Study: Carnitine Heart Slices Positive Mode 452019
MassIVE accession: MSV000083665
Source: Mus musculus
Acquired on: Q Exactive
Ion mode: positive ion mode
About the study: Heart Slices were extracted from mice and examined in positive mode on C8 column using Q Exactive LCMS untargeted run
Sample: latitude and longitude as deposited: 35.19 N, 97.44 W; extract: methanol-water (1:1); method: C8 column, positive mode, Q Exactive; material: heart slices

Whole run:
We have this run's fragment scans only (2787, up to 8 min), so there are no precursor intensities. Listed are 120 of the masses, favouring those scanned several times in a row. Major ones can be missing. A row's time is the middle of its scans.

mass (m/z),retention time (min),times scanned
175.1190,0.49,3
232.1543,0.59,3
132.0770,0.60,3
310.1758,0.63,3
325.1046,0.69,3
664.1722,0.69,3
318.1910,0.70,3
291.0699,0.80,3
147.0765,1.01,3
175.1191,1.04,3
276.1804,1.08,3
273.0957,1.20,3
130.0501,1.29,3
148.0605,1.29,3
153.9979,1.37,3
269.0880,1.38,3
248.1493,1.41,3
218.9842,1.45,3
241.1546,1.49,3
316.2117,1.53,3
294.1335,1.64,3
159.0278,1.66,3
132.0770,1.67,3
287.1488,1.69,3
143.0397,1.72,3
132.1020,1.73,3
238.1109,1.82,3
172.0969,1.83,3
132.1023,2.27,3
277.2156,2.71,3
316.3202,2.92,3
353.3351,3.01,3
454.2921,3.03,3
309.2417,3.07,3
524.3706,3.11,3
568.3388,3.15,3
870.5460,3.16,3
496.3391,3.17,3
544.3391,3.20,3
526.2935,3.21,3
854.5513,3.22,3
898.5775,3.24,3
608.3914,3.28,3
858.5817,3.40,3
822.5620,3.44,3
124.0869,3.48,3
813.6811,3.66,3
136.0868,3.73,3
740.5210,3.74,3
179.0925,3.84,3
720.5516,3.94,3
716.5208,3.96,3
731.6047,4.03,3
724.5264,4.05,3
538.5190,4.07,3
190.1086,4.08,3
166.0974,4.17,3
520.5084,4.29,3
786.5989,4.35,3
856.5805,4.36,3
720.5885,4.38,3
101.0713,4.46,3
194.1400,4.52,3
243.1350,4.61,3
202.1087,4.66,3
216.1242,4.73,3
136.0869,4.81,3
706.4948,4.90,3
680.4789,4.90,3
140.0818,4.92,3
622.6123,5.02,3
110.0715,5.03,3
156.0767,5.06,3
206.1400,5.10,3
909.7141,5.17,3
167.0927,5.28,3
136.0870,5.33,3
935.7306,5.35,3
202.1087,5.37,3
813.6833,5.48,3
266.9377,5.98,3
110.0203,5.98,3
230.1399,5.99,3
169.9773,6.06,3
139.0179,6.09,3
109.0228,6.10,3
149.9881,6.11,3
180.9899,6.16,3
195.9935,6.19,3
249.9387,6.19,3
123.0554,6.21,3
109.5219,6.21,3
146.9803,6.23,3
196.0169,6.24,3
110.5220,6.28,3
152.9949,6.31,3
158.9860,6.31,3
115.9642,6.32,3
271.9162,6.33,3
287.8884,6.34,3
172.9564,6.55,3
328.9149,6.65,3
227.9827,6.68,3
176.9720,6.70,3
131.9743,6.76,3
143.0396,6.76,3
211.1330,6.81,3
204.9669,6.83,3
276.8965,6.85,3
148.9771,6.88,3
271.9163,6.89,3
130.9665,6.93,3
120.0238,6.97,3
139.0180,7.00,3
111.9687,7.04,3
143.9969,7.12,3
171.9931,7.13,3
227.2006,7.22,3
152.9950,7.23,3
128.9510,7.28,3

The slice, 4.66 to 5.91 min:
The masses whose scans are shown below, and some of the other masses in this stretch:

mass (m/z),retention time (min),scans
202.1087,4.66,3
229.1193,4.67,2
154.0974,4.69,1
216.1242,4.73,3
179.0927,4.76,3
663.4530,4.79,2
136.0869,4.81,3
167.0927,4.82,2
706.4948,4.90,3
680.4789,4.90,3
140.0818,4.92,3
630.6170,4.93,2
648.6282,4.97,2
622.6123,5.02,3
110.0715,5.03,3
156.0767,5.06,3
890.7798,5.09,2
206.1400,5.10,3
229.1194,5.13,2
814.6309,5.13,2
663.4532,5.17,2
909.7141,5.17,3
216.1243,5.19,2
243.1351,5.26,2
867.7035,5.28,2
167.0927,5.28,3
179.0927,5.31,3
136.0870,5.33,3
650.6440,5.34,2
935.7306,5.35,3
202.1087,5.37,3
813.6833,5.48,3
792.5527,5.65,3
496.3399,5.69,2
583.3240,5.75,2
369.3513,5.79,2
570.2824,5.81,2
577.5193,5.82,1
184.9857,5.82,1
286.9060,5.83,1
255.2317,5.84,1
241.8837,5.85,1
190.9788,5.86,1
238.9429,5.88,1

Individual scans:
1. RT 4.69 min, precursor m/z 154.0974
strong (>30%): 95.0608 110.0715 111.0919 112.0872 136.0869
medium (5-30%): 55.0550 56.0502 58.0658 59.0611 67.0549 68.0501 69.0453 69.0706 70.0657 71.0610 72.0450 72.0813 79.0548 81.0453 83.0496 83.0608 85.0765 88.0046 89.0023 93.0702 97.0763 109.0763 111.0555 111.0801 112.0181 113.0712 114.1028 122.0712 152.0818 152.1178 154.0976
Likely formula C7H11N3O ([M+H]+, ion C7H12N3O+).
Assigned peaks: 55.0550 C4H7+ (C3H5N3O lost); 56.0502 C3H6N+ (C4H6N2O lost); 58.0658 C3H8N+ (C4H4N2O lost); 59.0611 C2H7N2+ (C5H5NO lost); 67.0549 C5H7+ (C2H5N3O lost); 68.0501 C4H6N+ (C3H6N2O lost); 69.0453 C3H5N2+ (C4H7NO lost); 69.0706 C5H9+ (C2H3N3O lost); 70.0657 C4H8N+ (C3H4N2O lost); 71.0610 C3H7N2+ (C4H5NO lost); 72.0450 C3H6NO+ (C4H6N2 lost); 72.0813 C4H10N+ (C3H2N2O lost); 79.0548 C6H7+ (CH5N3O lost); 81.0453 C4H5N2+ (C3H7NO lost); 83.0496 C5H7O+ (C2H5N3 lost); 83.0608 C4H7N2+ (C3H5NO lost); 85.0765 C4H9N2+ (C3H3NO lost); 95.0608 C5H7N2+ (C2H5NO lost); 97.0763 C5H9N2+ (C2H3NO lost); 109.0763 C6H9N2+ (CH3NO lost); 110.0715 C5H8N3+ (C2H4O lost); 111.0555 C5H7N2O+ (C2H5N lost); 111.0919 C6H11N2+ (HNCO lost); 112.0872 C5H10N3+ (C2H2O lost); 113.0712 C5H9N2O+ (C2H3N lost); 122.0712 C6H8N3+ (CH4O lost); 136.0869 C7H10N3+ (H2O lost); 154.0976 precursor
Candidates for C7H11N3O [M+H]+, with the chance of each: N-Acetylhistamine, CC(=O)NCCc1c[nH]cn1, p=0.23; none of these, p=0.77

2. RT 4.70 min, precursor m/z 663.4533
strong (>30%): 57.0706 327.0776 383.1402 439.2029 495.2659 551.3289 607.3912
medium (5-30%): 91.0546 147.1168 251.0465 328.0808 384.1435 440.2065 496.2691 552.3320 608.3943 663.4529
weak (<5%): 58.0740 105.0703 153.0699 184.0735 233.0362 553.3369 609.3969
Tentative: Tris(2,4-di-tert-butylphenyl)phosphate (C42H63O4P, [M+H]+), CC(C)(C)c1ccc(OP(=O)(Oc2ccc(C(C)(C)C)cc2C(C)(C)C)Oc2ccc(C(C)(C)C)cc2C(C)(C)C)c(C(C)(C)C)c1, or a close isomer. (Organic acids and derivatives > Organic phosphoric acids and derivatives).
Assigned peaks: 327.0776 C18H16O4P+; 383.1402 C22H24O4P+; 439.2029 C26H32O4P+; 495.2659 C30H40O4P+ (C12H24 lost); 551.3289 C34H48O4P+ (C8H16 lost); 607.3912 C38H56O4P+ (C4H8 lost); 663.4529 precursor

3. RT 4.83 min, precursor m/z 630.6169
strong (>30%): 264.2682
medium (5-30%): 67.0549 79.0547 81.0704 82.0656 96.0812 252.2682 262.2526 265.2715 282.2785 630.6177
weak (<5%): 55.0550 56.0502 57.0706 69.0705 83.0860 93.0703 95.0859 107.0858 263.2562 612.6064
Fragments are those of a ceramide. Mass fits Cer 18:1;O2/24:1, C42H81NO3, as [M+H-H2O]+.
Assigned peaks: 55.0550 C4H7+; 56.0502 C3H6N+; 67.0549 C5H7+; 69.0705 C5H9+; 79.0547 C6H7+; 81.0704 C6H9+; 82.0656 C5H8N+; 93.0703 C7H9+; 95.0859 C7H11+; 96.0812 C6H10N+; 252.2682 C17H34N+; 262.2526 C18H32N+; 264.2682 C18H34N+; 282.2785 C18H36NO+; 630.6177 precursor

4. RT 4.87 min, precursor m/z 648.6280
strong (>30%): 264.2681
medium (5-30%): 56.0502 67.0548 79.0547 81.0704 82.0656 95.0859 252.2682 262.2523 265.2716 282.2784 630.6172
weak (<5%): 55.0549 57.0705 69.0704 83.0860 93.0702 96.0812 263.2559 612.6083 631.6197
Appears at about the same time as scan 3, and together they fit one molecule, C42H81NO3, as [M+H-H2O]+ there and [M+H]+ here. Lipid: Cer 18:1;O2/24:1 (C42H81NO3, [M+H]+).
Assigned peaks: 55.0549 C4H7+; 56.0502 C3H6N+; 67.0548 C5H7+; 69.0704 C5H9+; 79.0547 C6H7+; 81.0704 C6H9+; 82.0656 C5H8N+; 95.0859 C7H11+; 96.0812 C6H10N+; 252.2682 C17H34N+; 262.2523 C18H32N+; 264.2681 C18H34N+; 630.6172 C42H80NO2+ (H2O lost)

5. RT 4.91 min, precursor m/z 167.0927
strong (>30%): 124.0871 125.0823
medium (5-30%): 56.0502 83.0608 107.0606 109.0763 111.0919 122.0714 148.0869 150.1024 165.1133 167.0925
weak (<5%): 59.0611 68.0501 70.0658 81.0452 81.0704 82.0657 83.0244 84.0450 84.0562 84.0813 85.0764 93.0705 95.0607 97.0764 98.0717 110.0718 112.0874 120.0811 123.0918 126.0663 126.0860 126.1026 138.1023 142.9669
Likely formula C7H10N4O ([M+H]+, ion C7H11N4O+). Likely class: Organonitrogen compounds.
Assigned peaks: 56.0502 C3H6N+ (C4H5N3O lost); 59.0611 C2H7N2+ (C5H4N2O lost); 81.0452 C4H5N2+ (C3H6N2O lost); 83.0608 C4H7N2+ (C3H4N2O lost); 97.0764 C5H9N2+ (C2H2N2O lost); 98.0717 C4H8N3+ (C3H3NO lost); 107.0606 C6H7N2+ (CH4N2O lost); 109.0763 C6H9N2+ (CH2N2O lost); 111.0919 C6H11N2+ (CN2O lost); 122.0714 C6H8N3+ (CH3NO lost); 124.0871 C6H10N3+ (HNCO lost); 125.0823 C5H9N4+ (C2H2O lost); 167.0925 precursor
Candidates for C7H10N4O [M+H]+, with the chance of each: CC(=O)Nc1nc(C)nc(C)n1 (in silico), p=0.06; CC(=O)Nc1nnc(C)c(C)n1 (in silico), p=0.05; N-[6-(methylamino)pyrimidin-4-yl]acetamide, CNc1cc(NC(C)=O)ncn1, p=0.04; none of these, p=0.85

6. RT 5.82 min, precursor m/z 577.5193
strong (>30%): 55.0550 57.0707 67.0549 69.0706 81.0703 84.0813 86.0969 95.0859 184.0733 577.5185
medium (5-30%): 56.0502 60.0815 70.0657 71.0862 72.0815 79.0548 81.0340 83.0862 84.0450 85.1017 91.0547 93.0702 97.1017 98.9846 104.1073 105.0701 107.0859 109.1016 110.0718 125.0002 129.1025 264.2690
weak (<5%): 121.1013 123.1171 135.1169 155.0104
By mass alone: 109.1016 C8H13+, 107.0859 C8H11+, 105.0701 C8H9+, 104.1073 C5H14NO+, 97.1017 C7H13+, 95.0859 C7H11+, 93.0702 C7H9+, 91.0547 C7H7+, 86.0969 C5H12N+, 85.1017 C6H13+, 84.0813 C5H10N+, 84.0450 C4H6NO+, 83.0862 C6H11+, 81.0703 C6H9+, 81.0340 C5H5O+, 79.0548 C6H7+, 72.0815 C4H10N+, 71.0862 C5H11+, 70.0657 C4H8N+, 69.0706 C5H9+, 67.0549 C5H7+, 60.0815 C3H10N+, 57.0707 C4H9+, 56.0502 C3H6N+, 55.0550 C4H7+. Often a marker: 104.1073 (choline), 84.0813 (lysine or pipecolate immonium), 70.0657 (proline immonium); isomers are possible.

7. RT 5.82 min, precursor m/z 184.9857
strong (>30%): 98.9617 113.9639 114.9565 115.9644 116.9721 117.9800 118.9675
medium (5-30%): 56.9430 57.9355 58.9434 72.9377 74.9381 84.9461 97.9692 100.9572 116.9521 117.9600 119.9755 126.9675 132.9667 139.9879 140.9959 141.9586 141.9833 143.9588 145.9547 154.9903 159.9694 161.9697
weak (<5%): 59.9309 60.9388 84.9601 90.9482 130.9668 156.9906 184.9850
Likely inorganic or metal-containing ion.

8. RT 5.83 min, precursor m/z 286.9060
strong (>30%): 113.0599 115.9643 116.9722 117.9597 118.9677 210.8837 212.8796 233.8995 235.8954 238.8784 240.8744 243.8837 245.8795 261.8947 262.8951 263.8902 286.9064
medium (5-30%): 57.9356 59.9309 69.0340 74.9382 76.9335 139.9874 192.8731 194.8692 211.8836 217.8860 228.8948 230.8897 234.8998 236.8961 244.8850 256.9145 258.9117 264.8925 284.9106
Likely inorganic or metal-containing ion.

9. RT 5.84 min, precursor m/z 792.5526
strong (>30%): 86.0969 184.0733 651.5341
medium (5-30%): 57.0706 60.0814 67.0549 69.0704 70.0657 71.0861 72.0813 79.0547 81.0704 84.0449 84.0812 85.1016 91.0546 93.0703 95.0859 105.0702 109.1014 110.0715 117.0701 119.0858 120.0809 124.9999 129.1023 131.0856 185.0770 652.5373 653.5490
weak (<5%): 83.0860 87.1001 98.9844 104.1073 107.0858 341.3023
Ion formula C45H79NO8P+; adduct and structure open. Likely class: Glycerophospholipids. A better scan would help confirm this.
Assigned peaks: 57.0706 C4H9+; 60.0814 C3H10N+; 67.0549 C5H7+; 69.0704 C5H9+; 70.0657 C4H8N+; 71.0861 C5H11+; 72.0813 C4H10N+; 79.0547 C6H7+; 81.0704 C6H9+; 83.0860 C6H11+; 84.0449 C4H6NO+; 84.0812 C5H10N+; 85.1016 C6H13+; 86.0969 C5H12N+; 91.0546 C7H7+; 93.0703 C7H9+; 95.0859 C7H11+; 98.9844 H4O4P+; 104.1073 C5H14NO+; 105.0702 C8H9+; 107.0858 C8H11+; 109.1014 C8H13+; 117.0701 C9H9+; 119.0858 C9H11+; 120.0809 C8H10N+; 124.9999 C2H6O4P+; 131.0856 C10H11+; 184.0733 C5H15NO4P+; 653.5490 C43H73O4+ (C2H6NO4P lost)

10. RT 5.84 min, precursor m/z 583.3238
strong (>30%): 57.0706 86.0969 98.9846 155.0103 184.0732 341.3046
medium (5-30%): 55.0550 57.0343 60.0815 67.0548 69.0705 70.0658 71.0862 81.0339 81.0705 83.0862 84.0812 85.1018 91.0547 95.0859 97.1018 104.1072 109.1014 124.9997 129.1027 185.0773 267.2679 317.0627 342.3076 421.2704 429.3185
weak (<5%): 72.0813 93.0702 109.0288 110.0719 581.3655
By mass alone: 129.1027 C6H13N2O+, 109.1014 C8H13+, 104.1072 C5H14NO+, 97.1018 C7H13+, 95.0859 C7H11+, 91.0547 C7H7+, 86.0969 C5H12N+, 85.1018 C6H13+, 84.0812 C5H10N+, 83.0862 C6H11+, 81.0705 C6H9+, 81.0339 C5H5O+, 71.0862 C5H11+, 70.0658 C4H8N+, 69.0705 C5H9+, 67.0548 C5H7+, 60.0815 C3H10N+, 57.0706 C4H9+, 57.0343 C3H5O+, 55.0550 C4H7+.

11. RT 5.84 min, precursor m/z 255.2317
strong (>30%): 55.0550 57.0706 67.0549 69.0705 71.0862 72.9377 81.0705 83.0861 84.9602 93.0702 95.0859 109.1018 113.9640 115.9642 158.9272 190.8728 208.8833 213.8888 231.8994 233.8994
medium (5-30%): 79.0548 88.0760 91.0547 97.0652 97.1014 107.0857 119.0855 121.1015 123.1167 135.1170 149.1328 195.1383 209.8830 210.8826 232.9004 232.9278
Ion formula C16H31O2+; adduct and structure open. A better scan would help confirm this. Some main peaks are unassigned, so the spectrum may be mixed.

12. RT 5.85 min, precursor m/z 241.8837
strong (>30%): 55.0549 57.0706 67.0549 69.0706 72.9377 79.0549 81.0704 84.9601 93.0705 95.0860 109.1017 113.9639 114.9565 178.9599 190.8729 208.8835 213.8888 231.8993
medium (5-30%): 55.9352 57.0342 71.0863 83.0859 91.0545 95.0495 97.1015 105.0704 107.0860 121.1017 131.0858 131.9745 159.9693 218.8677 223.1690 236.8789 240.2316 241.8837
Mass differences fit CO to 213.8888.

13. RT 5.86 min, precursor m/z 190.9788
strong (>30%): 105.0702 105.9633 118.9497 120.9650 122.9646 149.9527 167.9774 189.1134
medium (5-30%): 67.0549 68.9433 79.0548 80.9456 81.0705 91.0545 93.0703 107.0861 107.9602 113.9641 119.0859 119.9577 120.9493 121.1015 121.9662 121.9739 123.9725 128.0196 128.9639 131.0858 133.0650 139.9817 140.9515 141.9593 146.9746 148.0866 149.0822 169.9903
Likely inorganic or metal-containing ion.

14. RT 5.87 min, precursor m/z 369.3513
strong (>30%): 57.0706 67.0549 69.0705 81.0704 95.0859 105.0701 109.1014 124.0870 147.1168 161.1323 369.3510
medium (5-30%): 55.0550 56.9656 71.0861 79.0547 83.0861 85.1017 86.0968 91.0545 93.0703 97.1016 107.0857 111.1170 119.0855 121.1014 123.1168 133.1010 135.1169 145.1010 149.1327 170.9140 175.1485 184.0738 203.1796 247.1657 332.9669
By mass alone: 161.1323 C12H17+, 149.1327 C11H17+, 147.1168 C11H15+, 145.1010 C11H13+, 135.1169 C10H15+, 133.1010 C10H13+, 124.0870 C6H10N3+, 123.1168 C9H15+, 121.1014 C9H13+, 119.0855 C9H11+, 111.1170 C8H15+, 109.1014 C8H13+, 107.0857 C8H11+, 105.0701 C8H9+, 97.1016 C7H13+, 95.0859 C7H11+, 93.0703 C7H9+, 91.0545 C7H7+, 86.0968 C5H12N+, 85.1017 C6H13+, 83.0861 C6H11+, 81.0704 C6H9+, 79.0547 C6H7+, 71.0861 C5H11+, 69.0705 C5H9+, 67.0549 C5H7+, 57.0706 C4H9+, 55.0550 C4H7+.

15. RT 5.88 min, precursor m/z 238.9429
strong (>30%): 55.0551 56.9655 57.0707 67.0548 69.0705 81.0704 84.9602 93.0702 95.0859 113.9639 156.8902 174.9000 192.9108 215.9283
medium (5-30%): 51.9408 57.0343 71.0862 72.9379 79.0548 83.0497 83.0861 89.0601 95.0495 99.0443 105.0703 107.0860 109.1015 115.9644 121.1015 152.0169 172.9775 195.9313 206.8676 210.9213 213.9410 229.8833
Unknown.

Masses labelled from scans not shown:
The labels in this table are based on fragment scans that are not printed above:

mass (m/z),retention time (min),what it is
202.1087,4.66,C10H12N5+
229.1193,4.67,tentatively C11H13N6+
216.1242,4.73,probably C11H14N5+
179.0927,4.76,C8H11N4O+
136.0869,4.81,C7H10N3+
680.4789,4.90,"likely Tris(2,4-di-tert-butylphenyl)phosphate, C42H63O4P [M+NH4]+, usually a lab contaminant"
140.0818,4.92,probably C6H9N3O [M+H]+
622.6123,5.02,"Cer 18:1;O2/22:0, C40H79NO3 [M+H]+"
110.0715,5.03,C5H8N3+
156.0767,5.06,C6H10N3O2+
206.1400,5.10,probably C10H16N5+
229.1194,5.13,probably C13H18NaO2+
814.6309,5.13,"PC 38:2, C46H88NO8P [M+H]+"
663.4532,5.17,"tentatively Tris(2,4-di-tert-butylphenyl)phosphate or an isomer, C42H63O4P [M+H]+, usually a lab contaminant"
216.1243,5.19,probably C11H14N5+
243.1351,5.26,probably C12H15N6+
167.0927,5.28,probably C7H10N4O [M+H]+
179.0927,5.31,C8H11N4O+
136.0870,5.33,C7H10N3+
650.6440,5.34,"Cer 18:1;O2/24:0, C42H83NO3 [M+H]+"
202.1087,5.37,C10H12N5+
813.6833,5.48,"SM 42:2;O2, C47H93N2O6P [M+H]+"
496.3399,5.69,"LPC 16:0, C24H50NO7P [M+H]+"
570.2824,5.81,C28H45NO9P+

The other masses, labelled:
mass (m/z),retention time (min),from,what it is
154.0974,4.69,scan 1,probably C7H11N3O [M+H]+
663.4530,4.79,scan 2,"tentatively Tris(2,4-di-tert-butylphenyl)phosphate or an isomer, C42H63O4P [M+H]+, usually a lab contaminant"
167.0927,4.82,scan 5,probably C7H10N4O [M+H]+
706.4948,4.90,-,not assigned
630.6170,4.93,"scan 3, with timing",probably [M+H-H2O]+ of the molecule that gives 648.6282 (Cer 18:1;O2/24:1)
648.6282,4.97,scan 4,"Cer 18:1;O2/24:1, C42H81NO3 [M+H]+"
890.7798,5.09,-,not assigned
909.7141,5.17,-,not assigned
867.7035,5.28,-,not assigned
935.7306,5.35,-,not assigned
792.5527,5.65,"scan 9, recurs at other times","probably C45H79NO8P+ (perhaps background, or a peak's tail)"
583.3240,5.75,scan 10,not assigned
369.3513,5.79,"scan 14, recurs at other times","not assigned (perhaps background, or a peak's tail)"
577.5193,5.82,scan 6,not assigned
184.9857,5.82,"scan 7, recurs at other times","probably an inorganic or metal-containing ion (perhaps background, or a peak's tail)"
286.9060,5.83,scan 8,probably an inorganic or metal-containing ion
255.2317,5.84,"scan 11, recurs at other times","probably C16H31O2+ (the spectrum may be mixed) (perhaps background, or a peak's tail)"
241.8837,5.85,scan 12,not assigned
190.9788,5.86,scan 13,probably an inorganic or metal-containing ion
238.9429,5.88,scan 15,not assigned

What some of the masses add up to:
- At 4.97 min, 2 masses probably come from one molecule, Cer 18:1;O2/24:1 (C42H81NO3): 648.6282 [M+H]+ and 630.6170 [M+H-H2O]+.